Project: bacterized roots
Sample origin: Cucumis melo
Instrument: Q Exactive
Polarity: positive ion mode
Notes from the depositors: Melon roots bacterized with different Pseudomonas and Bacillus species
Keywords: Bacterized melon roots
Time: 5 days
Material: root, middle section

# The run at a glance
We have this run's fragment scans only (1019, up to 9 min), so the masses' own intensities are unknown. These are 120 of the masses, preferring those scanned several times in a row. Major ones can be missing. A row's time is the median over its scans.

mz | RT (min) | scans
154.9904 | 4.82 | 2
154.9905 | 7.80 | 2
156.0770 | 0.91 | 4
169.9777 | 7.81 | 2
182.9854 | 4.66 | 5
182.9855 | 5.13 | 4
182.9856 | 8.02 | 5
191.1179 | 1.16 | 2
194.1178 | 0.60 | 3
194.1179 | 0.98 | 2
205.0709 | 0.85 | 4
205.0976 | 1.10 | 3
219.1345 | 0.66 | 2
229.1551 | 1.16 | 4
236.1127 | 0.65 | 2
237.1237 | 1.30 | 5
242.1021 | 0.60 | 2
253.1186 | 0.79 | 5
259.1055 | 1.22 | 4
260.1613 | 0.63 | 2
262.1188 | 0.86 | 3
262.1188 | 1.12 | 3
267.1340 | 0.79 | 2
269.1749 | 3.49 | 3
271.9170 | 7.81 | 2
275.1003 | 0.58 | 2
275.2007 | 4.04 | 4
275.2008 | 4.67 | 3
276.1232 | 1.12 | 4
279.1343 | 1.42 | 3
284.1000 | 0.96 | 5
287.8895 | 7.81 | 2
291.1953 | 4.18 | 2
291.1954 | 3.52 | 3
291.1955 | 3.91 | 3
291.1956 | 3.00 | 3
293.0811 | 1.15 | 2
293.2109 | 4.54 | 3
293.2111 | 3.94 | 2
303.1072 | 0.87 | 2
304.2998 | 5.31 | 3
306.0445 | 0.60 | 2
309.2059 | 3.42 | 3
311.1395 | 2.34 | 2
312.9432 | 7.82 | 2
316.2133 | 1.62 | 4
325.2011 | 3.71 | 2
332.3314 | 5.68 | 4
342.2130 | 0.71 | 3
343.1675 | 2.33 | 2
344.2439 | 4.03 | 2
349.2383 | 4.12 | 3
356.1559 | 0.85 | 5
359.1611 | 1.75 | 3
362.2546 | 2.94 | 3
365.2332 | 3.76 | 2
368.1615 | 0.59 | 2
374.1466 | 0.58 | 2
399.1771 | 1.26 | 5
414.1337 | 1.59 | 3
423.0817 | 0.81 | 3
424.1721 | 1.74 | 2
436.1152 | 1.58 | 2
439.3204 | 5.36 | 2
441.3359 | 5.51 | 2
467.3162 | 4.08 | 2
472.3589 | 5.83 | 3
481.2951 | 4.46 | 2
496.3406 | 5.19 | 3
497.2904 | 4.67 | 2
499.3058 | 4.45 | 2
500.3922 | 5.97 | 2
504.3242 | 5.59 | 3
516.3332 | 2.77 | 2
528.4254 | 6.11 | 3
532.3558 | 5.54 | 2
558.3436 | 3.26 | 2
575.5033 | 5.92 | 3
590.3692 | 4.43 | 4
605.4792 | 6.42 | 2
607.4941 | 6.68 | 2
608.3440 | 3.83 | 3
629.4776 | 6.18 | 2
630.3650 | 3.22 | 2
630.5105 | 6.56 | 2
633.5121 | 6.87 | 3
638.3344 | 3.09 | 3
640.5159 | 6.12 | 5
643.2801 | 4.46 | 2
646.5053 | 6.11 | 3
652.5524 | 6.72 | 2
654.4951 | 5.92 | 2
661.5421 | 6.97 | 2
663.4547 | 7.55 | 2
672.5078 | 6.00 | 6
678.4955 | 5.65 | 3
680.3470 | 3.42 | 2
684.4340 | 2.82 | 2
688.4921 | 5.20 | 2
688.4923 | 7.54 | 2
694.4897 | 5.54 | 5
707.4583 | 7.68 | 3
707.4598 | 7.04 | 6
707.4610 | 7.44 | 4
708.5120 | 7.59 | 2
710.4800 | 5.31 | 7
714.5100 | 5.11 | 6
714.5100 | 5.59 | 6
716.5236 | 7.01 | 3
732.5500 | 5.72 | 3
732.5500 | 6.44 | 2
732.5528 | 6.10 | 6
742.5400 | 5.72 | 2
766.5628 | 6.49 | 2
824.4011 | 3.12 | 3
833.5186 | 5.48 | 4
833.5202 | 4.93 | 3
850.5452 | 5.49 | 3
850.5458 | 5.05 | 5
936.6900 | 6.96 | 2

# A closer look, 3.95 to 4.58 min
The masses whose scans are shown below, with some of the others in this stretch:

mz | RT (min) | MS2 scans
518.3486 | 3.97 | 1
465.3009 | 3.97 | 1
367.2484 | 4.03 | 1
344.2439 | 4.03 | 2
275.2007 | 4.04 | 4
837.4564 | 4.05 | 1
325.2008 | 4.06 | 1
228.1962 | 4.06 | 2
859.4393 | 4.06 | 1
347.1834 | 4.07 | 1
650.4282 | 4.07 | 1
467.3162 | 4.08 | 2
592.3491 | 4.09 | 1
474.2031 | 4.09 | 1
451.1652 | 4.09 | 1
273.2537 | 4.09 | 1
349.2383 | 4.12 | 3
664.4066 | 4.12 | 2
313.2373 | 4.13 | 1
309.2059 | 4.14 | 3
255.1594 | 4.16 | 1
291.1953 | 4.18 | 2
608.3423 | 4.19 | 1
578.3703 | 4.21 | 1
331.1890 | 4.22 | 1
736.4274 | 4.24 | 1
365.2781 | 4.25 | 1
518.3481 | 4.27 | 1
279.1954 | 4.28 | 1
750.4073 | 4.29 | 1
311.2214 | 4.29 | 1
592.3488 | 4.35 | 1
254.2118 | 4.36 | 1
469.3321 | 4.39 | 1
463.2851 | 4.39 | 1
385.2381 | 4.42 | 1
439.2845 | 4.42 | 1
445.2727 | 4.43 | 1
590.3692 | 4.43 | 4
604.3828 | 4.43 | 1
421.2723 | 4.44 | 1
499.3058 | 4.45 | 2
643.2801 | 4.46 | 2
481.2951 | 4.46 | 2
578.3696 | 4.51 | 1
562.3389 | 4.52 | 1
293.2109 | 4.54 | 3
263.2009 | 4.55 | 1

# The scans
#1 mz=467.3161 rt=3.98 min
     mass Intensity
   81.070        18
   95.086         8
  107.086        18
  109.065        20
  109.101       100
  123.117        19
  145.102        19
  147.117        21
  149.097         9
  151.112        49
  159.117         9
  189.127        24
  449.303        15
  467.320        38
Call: Ion formula C30H43O4+; adduct and structure open.
Annotated peaks: m/z 81.070 C6H9+ | m/z 95.086 C7H11+ | m/z 107.086 C8H11+ | m/z 109.065 C7H9O+ | m/z 109.101 C8H13+ | m/z 123.117 C9H15+ | m/z 145.102 C11H13+ | m/z 147.117 C11H15+ | m/z 149.097 C10H13O+ | m/z 151.112 C10H15O+ | m/z 159.117 C12H15+ | m/z 189.127 C13H17O+ | m/z 449.303 C30H41O3+ | m/z 467.320 C30H43O4+ (precursor)

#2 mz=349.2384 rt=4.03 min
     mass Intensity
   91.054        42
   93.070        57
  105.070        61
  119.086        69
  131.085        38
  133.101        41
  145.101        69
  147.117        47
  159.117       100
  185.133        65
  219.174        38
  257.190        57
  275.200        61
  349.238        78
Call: Ion formula probably C21H33O4+.
Annotated peaks: m/z 91.054 C7H7+ | m/z 93.070 C7H9+ | m/z 105.070 C8H9+ | m/z 119.086 C9H11+ | m/z 131.085 C10H11+ | m/z 133.101 C10H13+ | m/z 145.101 C11H13+ | m/z 147.117 C11H15+ | m/z 159.117 C12H15+ | m/z 185.133 C14H17+ | m/z 219.174 C15H23O+ | m/z 257.190 C18H25O+ | m/z 275.200 C18H27O2+ | m/z 349.238 C21H33O4+ (precursor)

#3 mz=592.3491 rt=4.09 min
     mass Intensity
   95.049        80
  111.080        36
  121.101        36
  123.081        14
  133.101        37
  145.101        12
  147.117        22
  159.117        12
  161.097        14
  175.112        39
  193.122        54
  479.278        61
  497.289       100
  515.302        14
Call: C32H50NO9+; most likely C32H46O9 as [M+NH4]+. No structure assigned.
Chance of each structure for C32H46O9 [M+NH4]+: 0.38 Cucurbitacin A, CC(=O)OC(C)(C)C=CC(=O)C(C)(O)C1C(O)CC2(C)C3CC=C4C(CC(O)C(=O)C4(C)C)C3(CO)C(=O)CC12C | 0.17 CC(=O)OC(C)(C)C=CC(=O)C(C)(O)C1C(O)CC2(C)C3C(O)C=C4C(CC(=O)C(O)C4(C)C)C3(C)C(=O)CC12C | 0.05 CC(=O)OC(C)(C)C(O)CC(=O)C(C)(O)C1C(O)CC2(C)C3CC=C4C(C=C(O)C(=O)C4(C)C)C3(C)C(=O)CC12C | 0.40 none of these
Annotated peaks: m/z 95.049 C6H7O+ | m/z 111.080 C7H11O+ | m/z 123.081 C8H11O+ | m/z 133.101 C10H13+ | m/z 145.101 C11H13+ | m/z 147.117 C11H15+ | m/z 159.117 C12H15+ | m/z 161.097 C11H13O+ | m/z 175.112 C12H15O+ | m/z 193.122 C12H17O2+ | m/z 479.278 C30H39O5+ | m/z 497.289 C30H41O6+ | m/z 515.302 C30H43O7+

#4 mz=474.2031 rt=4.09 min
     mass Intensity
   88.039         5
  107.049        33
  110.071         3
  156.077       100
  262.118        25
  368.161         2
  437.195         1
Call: C27H28N3O5+; most likely C27H27N3O5 as [M+H]+. No structure assigned.
Annotated peaks: m/z 88.039 C3H6NO2+ | m/z 107.049 C7H7O+ | m/z 156.077 C6H10N3O2+ | m/z 262.118 C13H16N3O3+

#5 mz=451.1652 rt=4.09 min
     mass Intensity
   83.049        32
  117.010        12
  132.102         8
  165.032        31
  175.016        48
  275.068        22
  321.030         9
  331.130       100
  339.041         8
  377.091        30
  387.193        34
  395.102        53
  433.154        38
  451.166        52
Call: Neutral losses: H2O to 433.154, C4H8 to 395.102. Fragments with one fitting formula: 83.049 C5H7O+. Tentative formulas, best first: C21H28N2O7P+, score 0.16.

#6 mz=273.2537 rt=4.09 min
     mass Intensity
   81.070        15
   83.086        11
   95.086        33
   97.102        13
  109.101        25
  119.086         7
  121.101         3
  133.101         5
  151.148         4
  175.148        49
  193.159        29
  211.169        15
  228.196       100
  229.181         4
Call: Neutral losses: C2H7N to 228.196. Fragments with one fitting formula: 109.101 C8H13+, 97.102 C7H13+, 95.086 C7H11+, 83.086 C6H11+, 81.070 C6H9+. Tentative formulas, best first: C15H33N2O2+, score 0.42.

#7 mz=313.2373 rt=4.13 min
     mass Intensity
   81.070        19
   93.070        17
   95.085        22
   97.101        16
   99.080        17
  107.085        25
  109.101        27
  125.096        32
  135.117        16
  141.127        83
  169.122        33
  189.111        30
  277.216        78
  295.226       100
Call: Ion formula C18H33O4+; adduct and structure open.
Annotated peaks: m/z 81.070 C6H9+ | m/z 93.070 C7H9+ | m/z 95.085 C7H11+ | m/z 97.101 C7H13+ | m/z 99.080 C6H11O+ | m/z 107.085 C8H11+ | m/z 109.101 C8H13+ | m/z 125.096 C8H13O+ | m/z 135.117 C10H15+ | m/z 141.127 C9H17O+ | m/z 169.122 C10H17O2+ | m/z 189.111 C9H17O4+ | m/z 277.216 C18H29O2+ | m/z 295.226 C18H31O3+

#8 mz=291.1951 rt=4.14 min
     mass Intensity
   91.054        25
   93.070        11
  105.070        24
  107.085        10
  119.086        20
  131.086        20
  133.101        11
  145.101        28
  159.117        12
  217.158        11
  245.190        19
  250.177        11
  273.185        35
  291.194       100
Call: Ion formula C18H27O3+; adduct and structure open.
Annotated peaks: m/z 91.054 C7H7+ | m/z 93.070 C7H9+ | m/z 105.070 C8H9+ | m/z 107.085 C8H11+ | m/z 119.086 C9H11+ | m/z 131.086 C10H11+ | m/z 133.101 C10H13+ | m/z 145.101 C11H13+ | m/z 159.117 C12H15+ | m/z 217.158 C15H21O+ | m/z 245.190 C17H25O+ | m/z 273.185 C18H25O2+ | m/z 291.194 C18H27O3+ (precursor)

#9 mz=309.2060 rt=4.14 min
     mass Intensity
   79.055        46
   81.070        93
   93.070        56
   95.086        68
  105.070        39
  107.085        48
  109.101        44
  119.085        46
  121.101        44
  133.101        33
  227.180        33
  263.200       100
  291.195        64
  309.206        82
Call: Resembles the [M+H-2H2O]+ spectrum of FA 18:2;O3 (m/z 293.2111); the precursor differs by +O. That gives C18H29O4+. The scaffold is a hypothesis.
Annotated peaks: m/z 79.055 C6H7+ | m/z 81.070 C6H9+ | m/z 93.070 C7H9+ | m/z 95.086 C7H11+ | m/z 105.070 C8H9+ | m/z 107.085 C8H11+ | m/z 109.101 C8H13+ | m/z 119.085 C9H11+ | m/z 133.101 C10H13+ | m/z 263.200 C17H27O2+ | m/z 291.195 C18H27O3+ | m/z 309.206 C18H29O4+ (precursor)

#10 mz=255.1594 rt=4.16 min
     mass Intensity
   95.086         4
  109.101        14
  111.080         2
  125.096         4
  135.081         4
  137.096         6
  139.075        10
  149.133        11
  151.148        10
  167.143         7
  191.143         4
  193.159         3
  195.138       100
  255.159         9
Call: C14H23O4+; most likely C14H22O4 as [M+H]+. No structure assigned.
Annotated peaks: m/z 109.101 C8H13+ | m/z 125.096 C8H13O+ | m/z 137.096 C9H13O+ | m/z 139.075 C8H11O2+ | m/z 149.133 C11H17+ | m/z 151.148 C11H19+ | m/z 167.143 C11H19O+ | m/z 191.143 C13H19O+ | m/z 195.138 C12H19O2+ | m/z 255.159 C14H23O4+ (precursor)

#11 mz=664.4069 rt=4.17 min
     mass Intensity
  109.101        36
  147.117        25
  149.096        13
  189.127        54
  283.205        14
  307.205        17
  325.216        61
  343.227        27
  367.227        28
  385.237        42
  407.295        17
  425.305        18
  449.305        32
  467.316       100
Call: C36H58NO10+; most likely C36H54O10 as [M+NH4]+. No structure assigned.
Chance of each structure for C36H54O10 [M+NH4]+: 0.12 CC(C)=CC1CC(C)(O)C2C(CC3(C)C4CC=C5C(CC(OC6OC(CO)C(O)C(O)C6O)C(=O)C5(C)C)C4(C)C(=O)CC23C)O1 (in silico) | 0.88 none of these
Annotated peaks: m/z 109.101 C8H13+ | m/z 147.117 C11H15+ | m/z 149.096 C10H13O+ | m/z 189.127 C13H17O+ | m/z 283.205 C20H27O+ | m/z 307.205 C22H27O+ | m/z 325.216 C22H29O2+ | m/z 343.227 C22H31O3+ | m/z 367.227 C24H31O3+ | m/z 385.237 C24H33O4+ | m/z 407.295 C28H39O2+ | m/z 425.305 C28H41O3+ | m/z 467.316 C30H43O4+

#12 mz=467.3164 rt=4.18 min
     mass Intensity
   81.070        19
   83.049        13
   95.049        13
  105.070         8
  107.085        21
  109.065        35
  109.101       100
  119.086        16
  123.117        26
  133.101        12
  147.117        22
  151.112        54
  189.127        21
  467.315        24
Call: Ion formula C30H43O4+; adduct and structure open.
Annotated peaks: m/z 81.070 C6H9+ | m/z 83.049 C5H7O+ | m/z 95.049 C6H7O+ | m/z 105.070 C8H9+ | m/z 107.085 C8H11+ | m/z 109.065 C7H9O+ | m/z 109.101 C8H13+ | m/z 119.086 C9H11+ | m/z 123.117 C9H15+ | m/z 133.101 C10H13+ | m/z 147.117 C11H15+ | m/z 151.112 C10H15O+ | m/z 189.127 C13H17O+ | m/z 467.315 C30H43O4+ (precursor)

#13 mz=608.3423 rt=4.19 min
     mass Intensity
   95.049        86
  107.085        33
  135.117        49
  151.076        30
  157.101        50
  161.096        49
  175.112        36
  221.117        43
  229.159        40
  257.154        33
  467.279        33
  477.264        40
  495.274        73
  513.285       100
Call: [M+NH4]+ of C32H46O10; probably CC(=O)OC(C)(C)C=CC(=O)C(C)(O)C1C(O)CC2(C)C3CC=C(C(C)(C)C(=O)O)C(CC(=O)O)C3(C)C(=O)CC12C or a near isomer.
Chance of each structure for C32H46O10 [M+NH4]+: 0.21 CC(=O)OC(C)(C)C=CC(=O)C(C)(O)C1C(O)CC2(C)C3CC=C(C(C)(C)C(=O)O)C(CC(=O)O)C3(C)C(=O)CC12C | 0.79 none of these
Annotated peaks: m/z 95.049 C6H7O+ | m/z 107.085 C8H11+ | m/z 135.117 C10H15+ | m/z 151.076 C9H11O2+ | m/z 157.101 C12H13+ | m/z 161.096 C11H13O+ | m/z 175.112 C12H15O+ | m/z 221.117 C13H17O3+ | m/z 229.159 C16H21O+ | m/z 257.154 C17H21O2+ | m/z 467.279 C29H39O5+ | m/z 477.264 C30H37O5+ | m/z 495.274 C30H39O6+ | m/z 513.285 C30H41O7+

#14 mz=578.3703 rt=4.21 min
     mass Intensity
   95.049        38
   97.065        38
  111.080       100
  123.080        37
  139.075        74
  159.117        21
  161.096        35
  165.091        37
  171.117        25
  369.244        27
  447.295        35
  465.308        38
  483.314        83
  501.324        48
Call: Ion formula C32H52NO8+; adduct and structure open. Likely class: Steroids and steroid derivatives.
Annotated peaks: m/z 95.049 C6H7O+ | m/z 97.065 C6H9O+ | m/z 111.080 C7H11O+ | m/z 123.080 C8H11O+ | m/z 139.075 C8H11O2+ | m/z 159.117 C12H15+ | m/z 161.096 C11H13O+ | m/z 165.091 C10H13O2+ | m/z 171.117 C13H15+ | m/z 369.244 C24H33O3+ | m/z 447.295 C23H43O8+ | m/z 465.308 C26H43NO6+• | m/z 501.324 C30H45O6+

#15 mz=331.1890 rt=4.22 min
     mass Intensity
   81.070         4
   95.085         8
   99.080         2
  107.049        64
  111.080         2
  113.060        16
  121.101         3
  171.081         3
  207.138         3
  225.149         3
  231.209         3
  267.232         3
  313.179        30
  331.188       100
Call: C18H28NaO4+; most likely C18H28O4 as [M+Na]+. No structure assigned.
Annotated peaks: m/z 81.070 C6H9+ | m/z 95.085 C7H11+ | m/z 107.049 C7H7O+ | m/z 113.060 C6H9O2+ | m/z 207.138 C13H19O2+ | m/z 225.149 C13H21O3+ | m/z 331.188 C18H28NaO4+ (precursor)

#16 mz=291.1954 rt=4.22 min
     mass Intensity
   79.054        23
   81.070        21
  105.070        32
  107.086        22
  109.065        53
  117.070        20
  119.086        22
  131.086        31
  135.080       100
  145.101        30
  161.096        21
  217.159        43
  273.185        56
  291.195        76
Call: Ion formula C18H27O3+; adduct and structure open.
Annotated peaks: m/z 79.054 C6H7+ | m/z 81.070 C6H9+ | m/z 105.070 C8H9+ | m/z 107.086 C8H11+ | m/z 109.065 C7H9O+ | m/z 117.070 C9H9+ | m/z 119.086 C9H11+ | m/z 131.086 C10H11+ | m/z 135.080 C9H11O+ | m/z 145.101 C11H13+ | m/z 161.096 C11H13O+ | m/z 217.159 C15H21O+ | m/z 273.185 C18H25O2+ | m/z 291.195 C18H27O3+ (precursor)

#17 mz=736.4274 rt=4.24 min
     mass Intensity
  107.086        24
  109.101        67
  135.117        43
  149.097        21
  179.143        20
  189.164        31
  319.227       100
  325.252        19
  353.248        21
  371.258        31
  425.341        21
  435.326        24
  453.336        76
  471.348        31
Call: C39H62NO12+; most likely C39H58O12 as [M+NH4]+. No structure assigned.
Annotated peaks: m/z 107.086 C8H11+ | m/z 109.101 C8H13+ | m/z 135.117 C10H15+ | m/z 149.097 C10H13O+ | m/z 179.143 C12H19O+ | m/z 189.164 C14H21+ | m/z 319.227 C20H31O3+ | m/z 325.252 C23H33O+ | m/z 353.248 C24H33O2+ | m/z 371.258 C24H35O3+ | m/z 425.341 C29H45O2+ | m/z 435.326 C30H43O2+ | m/z 453.336 C30H45O3+ | m/z 471.348 C30H47O4+

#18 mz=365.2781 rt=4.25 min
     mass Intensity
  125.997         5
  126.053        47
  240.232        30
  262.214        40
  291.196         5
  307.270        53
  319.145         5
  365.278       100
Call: Ion formula C19H38N2NaO3+; adduct and structure open.
Annotated peaks: m/z 126.053 C4H9NNaO2+ | m/z 240.232 C15H30NO+ | m/z 262.214 C15H29NNaO+ | m/z 365.278 C19H38N2NaO3+ (precursor)

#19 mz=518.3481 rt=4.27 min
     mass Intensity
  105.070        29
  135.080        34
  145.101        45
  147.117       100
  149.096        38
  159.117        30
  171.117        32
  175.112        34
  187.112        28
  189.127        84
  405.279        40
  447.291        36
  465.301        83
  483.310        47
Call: C30H48NO6+; most likely C30H44O6 as [M+NH4]+. No structure assigned.
Chance of each structure for C30H44O6 [M+NH4]+: 0.26 CC(C)C=CC(=O)C(C)(O)C1C(O)CC2(C)C3CC=C4C(CC(O)C(=O)C4(C)C)C3(C)C(=O)CC12C | 0.74 none of these
Annotated peaks: m/z 105.070 C8H9+ | m/z 135.080 C9H11O+ | m/z 145.101 C11H13+ | m/z 147.117 C11H15+ | m/z 149.096 C10H13O+ | m/z 159.117 C12H15+ | m/z 171.117 C13H15+ | m/z 175.112 C12H15O+ | m/z 187.112 C13H15O+ | m/z 189.127 C13H17O+ | m/z 405.279 C28H37O2+ | m/z 447.291 C30H39O3+ | m/z 465.301 C30H41O4+ | m/z 483.310 C30H43O5+

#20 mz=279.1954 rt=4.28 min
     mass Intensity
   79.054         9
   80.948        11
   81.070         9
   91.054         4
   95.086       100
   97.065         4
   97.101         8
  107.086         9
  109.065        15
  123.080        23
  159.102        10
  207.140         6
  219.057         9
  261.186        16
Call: Ion formula C17H27O3+; adduct and structure open.
Annotated peaks: m/z 79.054 C6H7+ | m/z 81.070 C6H9+ | m/z 95.086 C7H11+ | m/z 97.101 C7H13+ | m/z 107.086 C8H11+ | m/z 109.065 C7H9O+ | m/z 123.080 C8H11O+ | m/z 159.102 C8H15O3+ | m/z 261.186 C17H25O2+

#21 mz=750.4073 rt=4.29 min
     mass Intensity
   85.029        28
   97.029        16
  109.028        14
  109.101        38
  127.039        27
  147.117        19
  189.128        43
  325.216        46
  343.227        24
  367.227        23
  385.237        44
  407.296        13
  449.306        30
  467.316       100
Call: C39H60NO13+; most likely C39H56O13 as [M+NH4]+. No structure assigned.
Chance of each structure for C39H56O13 [M+NH4]+: 0.17 CC(C)=CC1CC(C)(O)C2C(CC3(C)C4CC=C5C(CC(OC6OC(COC(=O)CC(=O)O)C(O)C(O)C6O)C(=O)C5(C)C)C4(C)C(=O)CC23C)O1 (in silico) | 0.83 none of these
Annotated peaks: m/z 85.029 C4H5O2+ | m/z 97.029 C5H5O2+ | m/z 109.028 C6H5O2+ | m/z 109.101 C8H13+ | m/z 127.039 C6H7O3+ | m/z 147.117 C11H15+ | m/z 189.128 C13H17O+ | m/z 325.216 C22H29O2+ | m/z 343.227 C22H31O3+ | m/z 367.227 C24H31O3+ | m/z 385.237 C24H33O4+ | m/z 407.296 C28H39O2+ | m/z 449.306 C30H41O3+ | m/z 467.316 C30H43O4+

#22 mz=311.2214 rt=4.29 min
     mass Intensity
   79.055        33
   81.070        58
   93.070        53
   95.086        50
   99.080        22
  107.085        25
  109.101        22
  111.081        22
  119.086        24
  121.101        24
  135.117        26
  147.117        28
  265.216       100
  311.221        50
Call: Ion formula C18H31O4+; adduct and structure open.
Annotated peaks: m/z 79.055 C6H7+ | m/z 81.070 C6H9+ | m/z 93.070 C7H9+ | m/z 95.086 C7H11+ | m/z 99.080 C6H11O+ | m/z 107.085 C8H11+ | m/z 109.101 C8H13+ | m/z 111.081 C7H11O+ | m/z 119.086 C9H11+ | m/z 135.117 C10H15+ | m/z 147.117 C11H15+ | m/z 265.216 C17H29O2+ | m/z 311.221 C18H31O4+ (precursor)

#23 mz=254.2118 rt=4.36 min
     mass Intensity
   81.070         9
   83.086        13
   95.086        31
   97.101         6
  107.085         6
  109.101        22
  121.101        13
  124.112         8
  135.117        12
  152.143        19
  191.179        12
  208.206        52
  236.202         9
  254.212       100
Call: Ion formula C15H28NO2+; adduct and structure open.
Annotated peaks: m/z 81.070 C6H9+ | m/z 83.086 C6H11+ | m/z 95.086 C7H11+ | m/z 97.101 C7H13+ | m/z 107.085 C8H11+ | m/z 109.101 C8H13+ | m/z 124.112 C8H14N+ | m/z 135.117 C10H15+ | m/z 152.143 C10H18N+ | m/z 191.179 C14H23+ | m/z 208.206 C14H26N+ | m/z 236.202 C15H26NO+ | m/z 254.212 C15H28NO2+ (precursor)

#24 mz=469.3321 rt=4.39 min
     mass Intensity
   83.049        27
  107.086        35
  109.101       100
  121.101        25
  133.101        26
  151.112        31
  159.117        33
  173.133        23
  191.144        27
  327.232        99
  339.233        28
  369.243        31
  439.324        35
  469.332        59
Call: Ion formula C30H45O4+; adduct and structure open.
Annotated peaks: m/z 83.049 C5H7O+ | m/z 107.086 C8H11+ | m/z 109.101 C8H13+ | m/z 133.101 C10H13+ | m/z 151.112 C10H15O+ | m/z 159.117 C12H15+ | m/z 173.133 C13H17+ | m/z 191.144 C13H19O+ | m/z 327.232 C22H31O2+ | m/z 339.233 C23H31O2+ | m/z 369.243 C24H33O3+ | m/z 469.332 C30H45O4+ (precursor)

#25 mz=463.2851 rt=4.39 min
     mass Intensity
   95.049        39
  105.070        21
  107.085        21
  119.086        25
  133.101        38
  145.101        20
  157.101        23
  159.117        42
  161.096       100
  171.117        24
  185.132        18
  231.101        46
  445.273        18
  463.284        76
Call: Ion formula C30H39O4+; adduct and structure open. Possibly formed in the source.
Annotated peaks: m/z 95.049 C6H7O+ | m/z 105.070 C8H9+ | m/z 107.085 C8H11+ | m/z 119.086 C9H11+ | m/z 133.101 C10H13+ | m/z 145.101 C11H13+ | m/z 157.101 C12H13+ | m/z 159.117 C12H15+ | m/z 161.096 C11H13O+ | m/z 171.117 C13H15+ | m/z 185.132 C14H17+ | m/z 231.101 C14H15O3+ | m/z 445.273 C30H37O3+ | m/z 463.284 C30H39O4+ (precursor)

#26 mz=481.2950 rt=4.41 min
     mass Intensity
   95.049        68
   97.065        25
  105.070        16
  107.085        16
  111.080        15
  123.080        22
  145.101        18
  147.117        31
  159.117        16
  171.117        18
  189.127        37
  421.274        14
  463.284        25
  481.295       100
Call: Ion formula C30H41O5+; adduct and structure open. Possibly formed in the source.
Annotated peaks: m/z 95.049 C6H7O+ | m/z 97.065 C6H9O+ | m/z 105.070 C8H9+ | m/z 107.085 C8H11+ | m/z 111.080 C7H11O+ | m/z 123.080 C8H11O+ | m/z 145.101 C11H13+ | m/z 147.117 C11H15+ | m/z 159.117 C12H15+ | m/z 171.117 C13H15+ | m/z 189.127 C13H17O+ | m/z 421.274 C28H37O3+ | m/z 463.284 C30H39O4+ | m/z 481.295 C30H41O5+ (precursor)

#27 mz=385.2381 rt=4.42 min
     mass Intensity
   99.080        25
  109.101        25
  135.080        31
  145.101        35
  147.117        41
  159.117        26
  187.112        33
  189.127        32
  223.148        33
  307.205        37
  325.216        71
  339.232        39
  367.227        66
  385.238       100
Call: Ion formula probably C24H33O4+.
Annotated peaks: m/z 99.080 C6H11O+ | m/z 109.101 C8H13+ | m/z 135.080 C9H11O+ | m/z 145.101 C11H13+ | m/z 147.117 C11H15+ | m/z 159.117 C12H15+ | m/z 187.112 C13H15O+ | m/z 189.127 C13H17O+ | m/z 223.148 C17H19+ | m/z 307.205 C22H27O+ | m/z 325.216 C22H29O2+ | m/z 339.232 C23H31O2+ | m/z 367.227 C24H31O3+ | m/z 385.238 C24H33O4+ (precursor)

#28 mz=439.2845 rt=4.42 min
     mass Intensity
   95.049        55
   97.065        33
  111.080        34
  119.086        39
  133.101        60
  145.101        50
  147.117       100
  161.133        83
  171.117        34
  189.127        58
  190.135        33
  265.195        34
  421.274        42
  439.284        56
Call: Ion formula C28H39O4+; adduct and structure open.
Annotated peaks: m/z 95.049 C6H7O+ | m/z 97.065 C6H9O+ | m/z 111.080 C7H11O+ | m/z 119.086 C9H11+ | m/z 133.101 C10H13+ | m/z 145.101 C11H13+ | m/z 147.117 C11H15+ | m/z 161.133 C12H17+ | m/z 171.117 C13H15+ | m/z 189.127 C13H17O+ | m/z 190.135 C13H18O+• | m/z 265.195 C20H25+ | m/z 421.274 C28H37O3+ | m/z 439.284 C28H39O4+ (precursor)

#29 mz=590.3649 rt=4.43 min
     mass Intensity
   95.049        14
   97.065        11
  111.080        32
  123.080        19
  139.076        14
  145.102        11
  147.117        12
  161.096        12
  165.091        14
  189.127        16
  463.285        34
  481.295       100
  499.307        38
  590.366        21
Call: [M+NH4]+ of C33H48O8; best candidate, uncertain: CCC(=O)OC(C)(C)C=CC(=O)C(C)(O)C1C(O)CC2(C)C3CC=C4C(CC(O)C(=O)C4(C)C)C3(C)C(=O)CC12C. Likely class: Steroids and steroid derivatives.
Chance of each structure for C33H48O8 [M+NH4]+: 0.62 CCC(=O)OC(C)(C)C=CC(=O)C(C)(O)C1C(O)CC2(C)C3CC=C4C(CC(O)C(=O)C4(C)C)C3(C)C(=O)CC12C | 0.38 none of these
Annotated peaks: m/z 95.049 C6H7O+ | m/z 97.065 C6H9O+ | m/z 111.080 C7H11O+ | m/z 123.080 C8H11O+ | m/z 139.076 C8H11O2+ | m/z 145.102 C11H13+ | m/z 147.117 C11H15+ | m/z 161.096 C11H13O+ | m/z 165.091 C10H13O2+ | m/z 189.127 C13H17O+ | m/z 463.285 C30H39O4+ | m/z 481.295 C30H41O5+ | m/z 499.307 C30H43O6+ | m/z 590.366 C33H52NO8+ (precursor)

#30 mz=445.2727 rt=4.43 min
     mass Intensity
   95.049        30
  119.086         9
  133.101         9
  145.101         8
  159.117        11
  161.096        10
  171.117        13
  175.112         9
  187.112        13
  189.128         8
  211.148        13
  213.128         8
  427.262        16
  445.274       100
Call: Ion formula probably C30H37O3+. A better scan would help confirm this.
Annotated peaks: m/z 95.049 C6H7O+ | m/z 119.086 C9H11+ | m/z 133.101 C10H13+ | m/z 145.101 C11H13+ | m/z 159.117 C12H15+ | m/z 161.096 C11H13O+ | m/z 171.117 C13H15+ | m/z 175.112 C12H15O+ | m/z 187.112 C13H15O+ | m/z 189.128 C13H17O+ | m/z 211.148 C16H19+ | m/z 213.128 C15H17O+ | m/z 427.262 C30H35O2+ | m/z 445.274 C30H37O3+ (precursor)

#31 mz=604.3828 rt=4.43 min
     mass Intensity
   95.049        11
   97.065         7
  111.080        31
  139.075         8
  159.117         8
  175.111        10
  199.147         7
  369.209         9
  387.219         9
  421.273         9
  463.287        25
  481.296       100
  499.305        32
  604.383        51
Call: Ion formula C34H54NO8+; adduct and structure open.

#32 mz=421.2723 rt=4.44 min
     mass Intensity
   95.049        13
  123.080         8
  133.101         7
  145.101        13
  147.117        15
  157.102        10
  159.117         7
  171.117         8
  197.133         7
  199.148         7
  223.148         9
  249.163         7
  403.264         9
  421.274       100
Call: Ion formula C28H37O3+; adduct and structure open.
Annotated peaks: m/z 95.049 C6H7O+ | m/z 123.080 C8H11O+ | m/z 133.101 C10H13+ | m/z 145.101 C11H13+ | m/z 147.117 C11H15+ | m/z 157.102 C12H13+ | m/z 159.117 C12H15+ | m/z 171.117 C13H15+ | m/z 197.133 C15H17+ | m/z 199.148 C15H19+ | m/z 223.148 C17H19+ | m/z 249.163 C19H21+ | m/z 403.264 C28H35O2+ | m/z 421.274 C28H37O3+ (precursor)

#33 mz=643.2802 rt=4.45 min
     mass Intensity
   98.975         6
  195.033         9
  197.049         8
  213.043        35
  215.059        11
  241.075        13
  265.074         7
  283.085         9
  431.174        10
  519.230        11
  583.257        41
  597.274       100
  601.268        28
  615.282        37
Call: Neutral losses: C2H2O to 601.268, CH2O2 to 597.274, C2H4O2 to 583.257. Tentative formulas, best first: C32H43N4O8S+, score 0.09.

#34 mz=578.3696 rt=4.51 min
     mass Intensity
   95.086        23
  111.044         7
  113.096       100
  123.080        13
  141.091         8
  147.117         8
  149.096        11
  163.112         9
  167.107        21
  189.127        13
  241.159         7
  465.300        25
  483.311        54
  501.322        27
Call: Tentative: Dihydrocucurbitacin b (C32H48O8, [M+NH4]+), CC(=O)OC(C)(C)CCC(=O)C(C)(O)C1C(O)CC2(C)C3CC=C4C(CC(O)C(=O)C4(C)C)C3(C)C(=O)CC12C, or a close isomer.
Annotated peaks: m/z 95.086 C7H11+ | m/z 111.044 C6H7O2+ | m/z 113.096 C7H13O+ | m/z 123.080 C8H11O+ | m/z 141.091 C8H13O2+ | m/z 147.117 C11H15+ | m/z 149.096 C10H13O+ | m/z 163.112 C11H15O+ | m/z 167.107 C10H15O2+ | m/z 189.127 C13H17O+ | m/z 465.300 C30H41O4+ | m/z 483.311 C30H43O5+ | m/z 501.322 C30H45O6+

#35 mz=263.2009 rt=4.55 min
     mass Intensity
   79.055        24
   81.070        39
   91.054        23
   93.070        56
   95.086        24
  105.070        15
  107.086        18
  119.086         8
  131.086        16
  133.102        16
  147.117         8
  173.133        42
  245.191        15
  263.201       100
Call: Ion formula C17H27O2+; adduct and structure open.
Annotated peaks: m/z 79.055 C6H7+ | m/z 81.070 C6H9+ | m/z 91.054 C7H7+ | m/z 93.070 C7H9+ | m/z 95.086 C7H11+ | m/z 105.070 C8H9+ | m/z 107.086 C8H11+ | m/z 119.086 C9H11+ | m/z 131.086 C10H11+ | m/z 133.102 C10H13+ | m/z 147.117 C11H15+ | m/z 173.133 C13H17+ | m/z 245.191 C17H25O+ | m/z 263.201 C17H27O2+ (precursor)

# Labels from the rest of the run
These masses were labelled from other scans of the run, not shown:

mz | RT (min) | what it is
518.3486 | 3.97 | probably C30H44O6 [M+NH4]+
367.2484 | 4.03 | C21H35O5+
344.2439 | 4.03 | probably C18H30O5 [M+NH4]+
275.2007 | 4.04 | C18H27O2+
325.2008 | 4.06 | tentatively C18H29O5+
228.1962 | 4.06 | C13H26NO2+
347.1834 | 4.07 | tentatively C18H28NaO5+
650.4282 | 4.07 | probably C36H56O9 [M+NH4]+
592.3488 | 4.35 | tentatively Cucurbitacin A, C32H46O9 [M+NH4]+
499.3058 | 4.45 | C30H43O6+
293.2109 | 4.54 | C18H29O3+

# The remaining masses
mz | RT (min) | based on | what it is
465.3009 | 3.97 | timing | probably [M+H-2H2O]+ of the molecule that gives 518.3486 (C30H44O6)
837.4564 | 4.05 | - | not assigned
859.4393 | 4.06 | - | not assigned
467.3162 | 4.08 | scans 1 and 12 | C30H43O4+
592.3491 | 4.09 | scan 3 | probably C32H46O9 [M+NH4]+
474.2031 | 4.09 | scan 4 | probably C27H27N3O5 [M+H]+
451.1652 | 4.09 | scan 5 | not assigned
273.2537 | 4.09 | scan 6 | not assigned
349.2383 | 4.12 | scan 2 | tentatively C21H33O4+
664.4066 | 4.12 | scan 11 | probably C36H54O10 [M+NH4]+
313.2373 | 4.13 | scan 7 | C18H33O4+
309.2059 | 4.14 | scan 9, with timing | probably [M+H]+ of the molecule that gives 331.1890 (C18H28O4)
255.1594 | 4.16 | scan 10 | probably C14H22O4 [M+H]+
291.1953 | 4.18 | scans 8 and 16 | C18H27O3+
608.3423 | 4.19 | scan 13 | likely CC(=O)OC(C)(C)C=CC(=O)C(C)(O)C1C(O)CC2(C)C3CC=C(C(C)(C)C(=O)O)C(CC(=O)O)C3(C)C(=O)CC12C or an isomer, C32H46O10 [M+NH4]+
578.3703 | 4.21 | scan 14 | C32H52NO8+
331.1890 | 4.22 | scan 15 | probably C18H28O4 [M+Na]+
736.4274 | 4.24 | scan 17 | probably C39H58O12 [M+NH4]+
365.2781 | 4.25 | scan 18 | C19H38N2NaO3+
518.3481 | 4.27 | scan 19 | probably C30H44O6 [M+NH4]+
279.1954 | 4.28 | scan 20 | C17H27O3+
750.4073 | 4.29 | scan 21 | probably C39H56O13 [M+NH4]+
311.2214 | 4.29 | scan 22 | C18H31O4+
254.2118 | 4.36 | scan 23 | C15H28NO2+
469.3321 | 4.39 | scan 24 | C30H45O4+
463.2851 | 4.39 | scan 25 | C30H39O4+
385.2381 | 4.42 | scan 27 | tentatively C24H33O4+
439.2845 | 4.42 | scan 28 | C28H39O4+
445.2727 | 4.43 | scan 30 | tentatively C30H37O3+
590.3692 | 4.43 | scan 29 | tentatively CCC(=O)OC(C)(C)C=CC(=O)C(C)(O)C1C(O)CC2(C)C3CC=C4C(CC(O)C(=O)C4(C)C)C3(C)C(=O)CC12C, C33H48O8 [M+NH4]+
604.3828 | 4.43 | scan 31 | probably C34H54NO8+
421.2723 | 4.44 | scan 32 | C28H37O3+
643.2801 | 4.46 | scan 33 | not assigned
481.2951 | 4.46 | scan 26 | C30H41O5+
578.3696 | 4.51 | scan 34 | tentatively Dihydrocucurbitacin b or an isomer, C32H48O8 [M+NH4]+
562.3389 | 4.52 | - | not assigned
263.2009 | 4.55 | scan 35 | C17H27O2+

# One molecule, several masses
- At 3.97 min, 2 masses probably come from one molecule, C30H44O6: 518.3486 [M+NH4]+ and 465.3009 [M+H-2H2O]+.
- At 4.22 min, 2 masses probably come from one molecule, C18H28O4: 331.1890 [M+Na]+ and 309.2059 [M+H]+.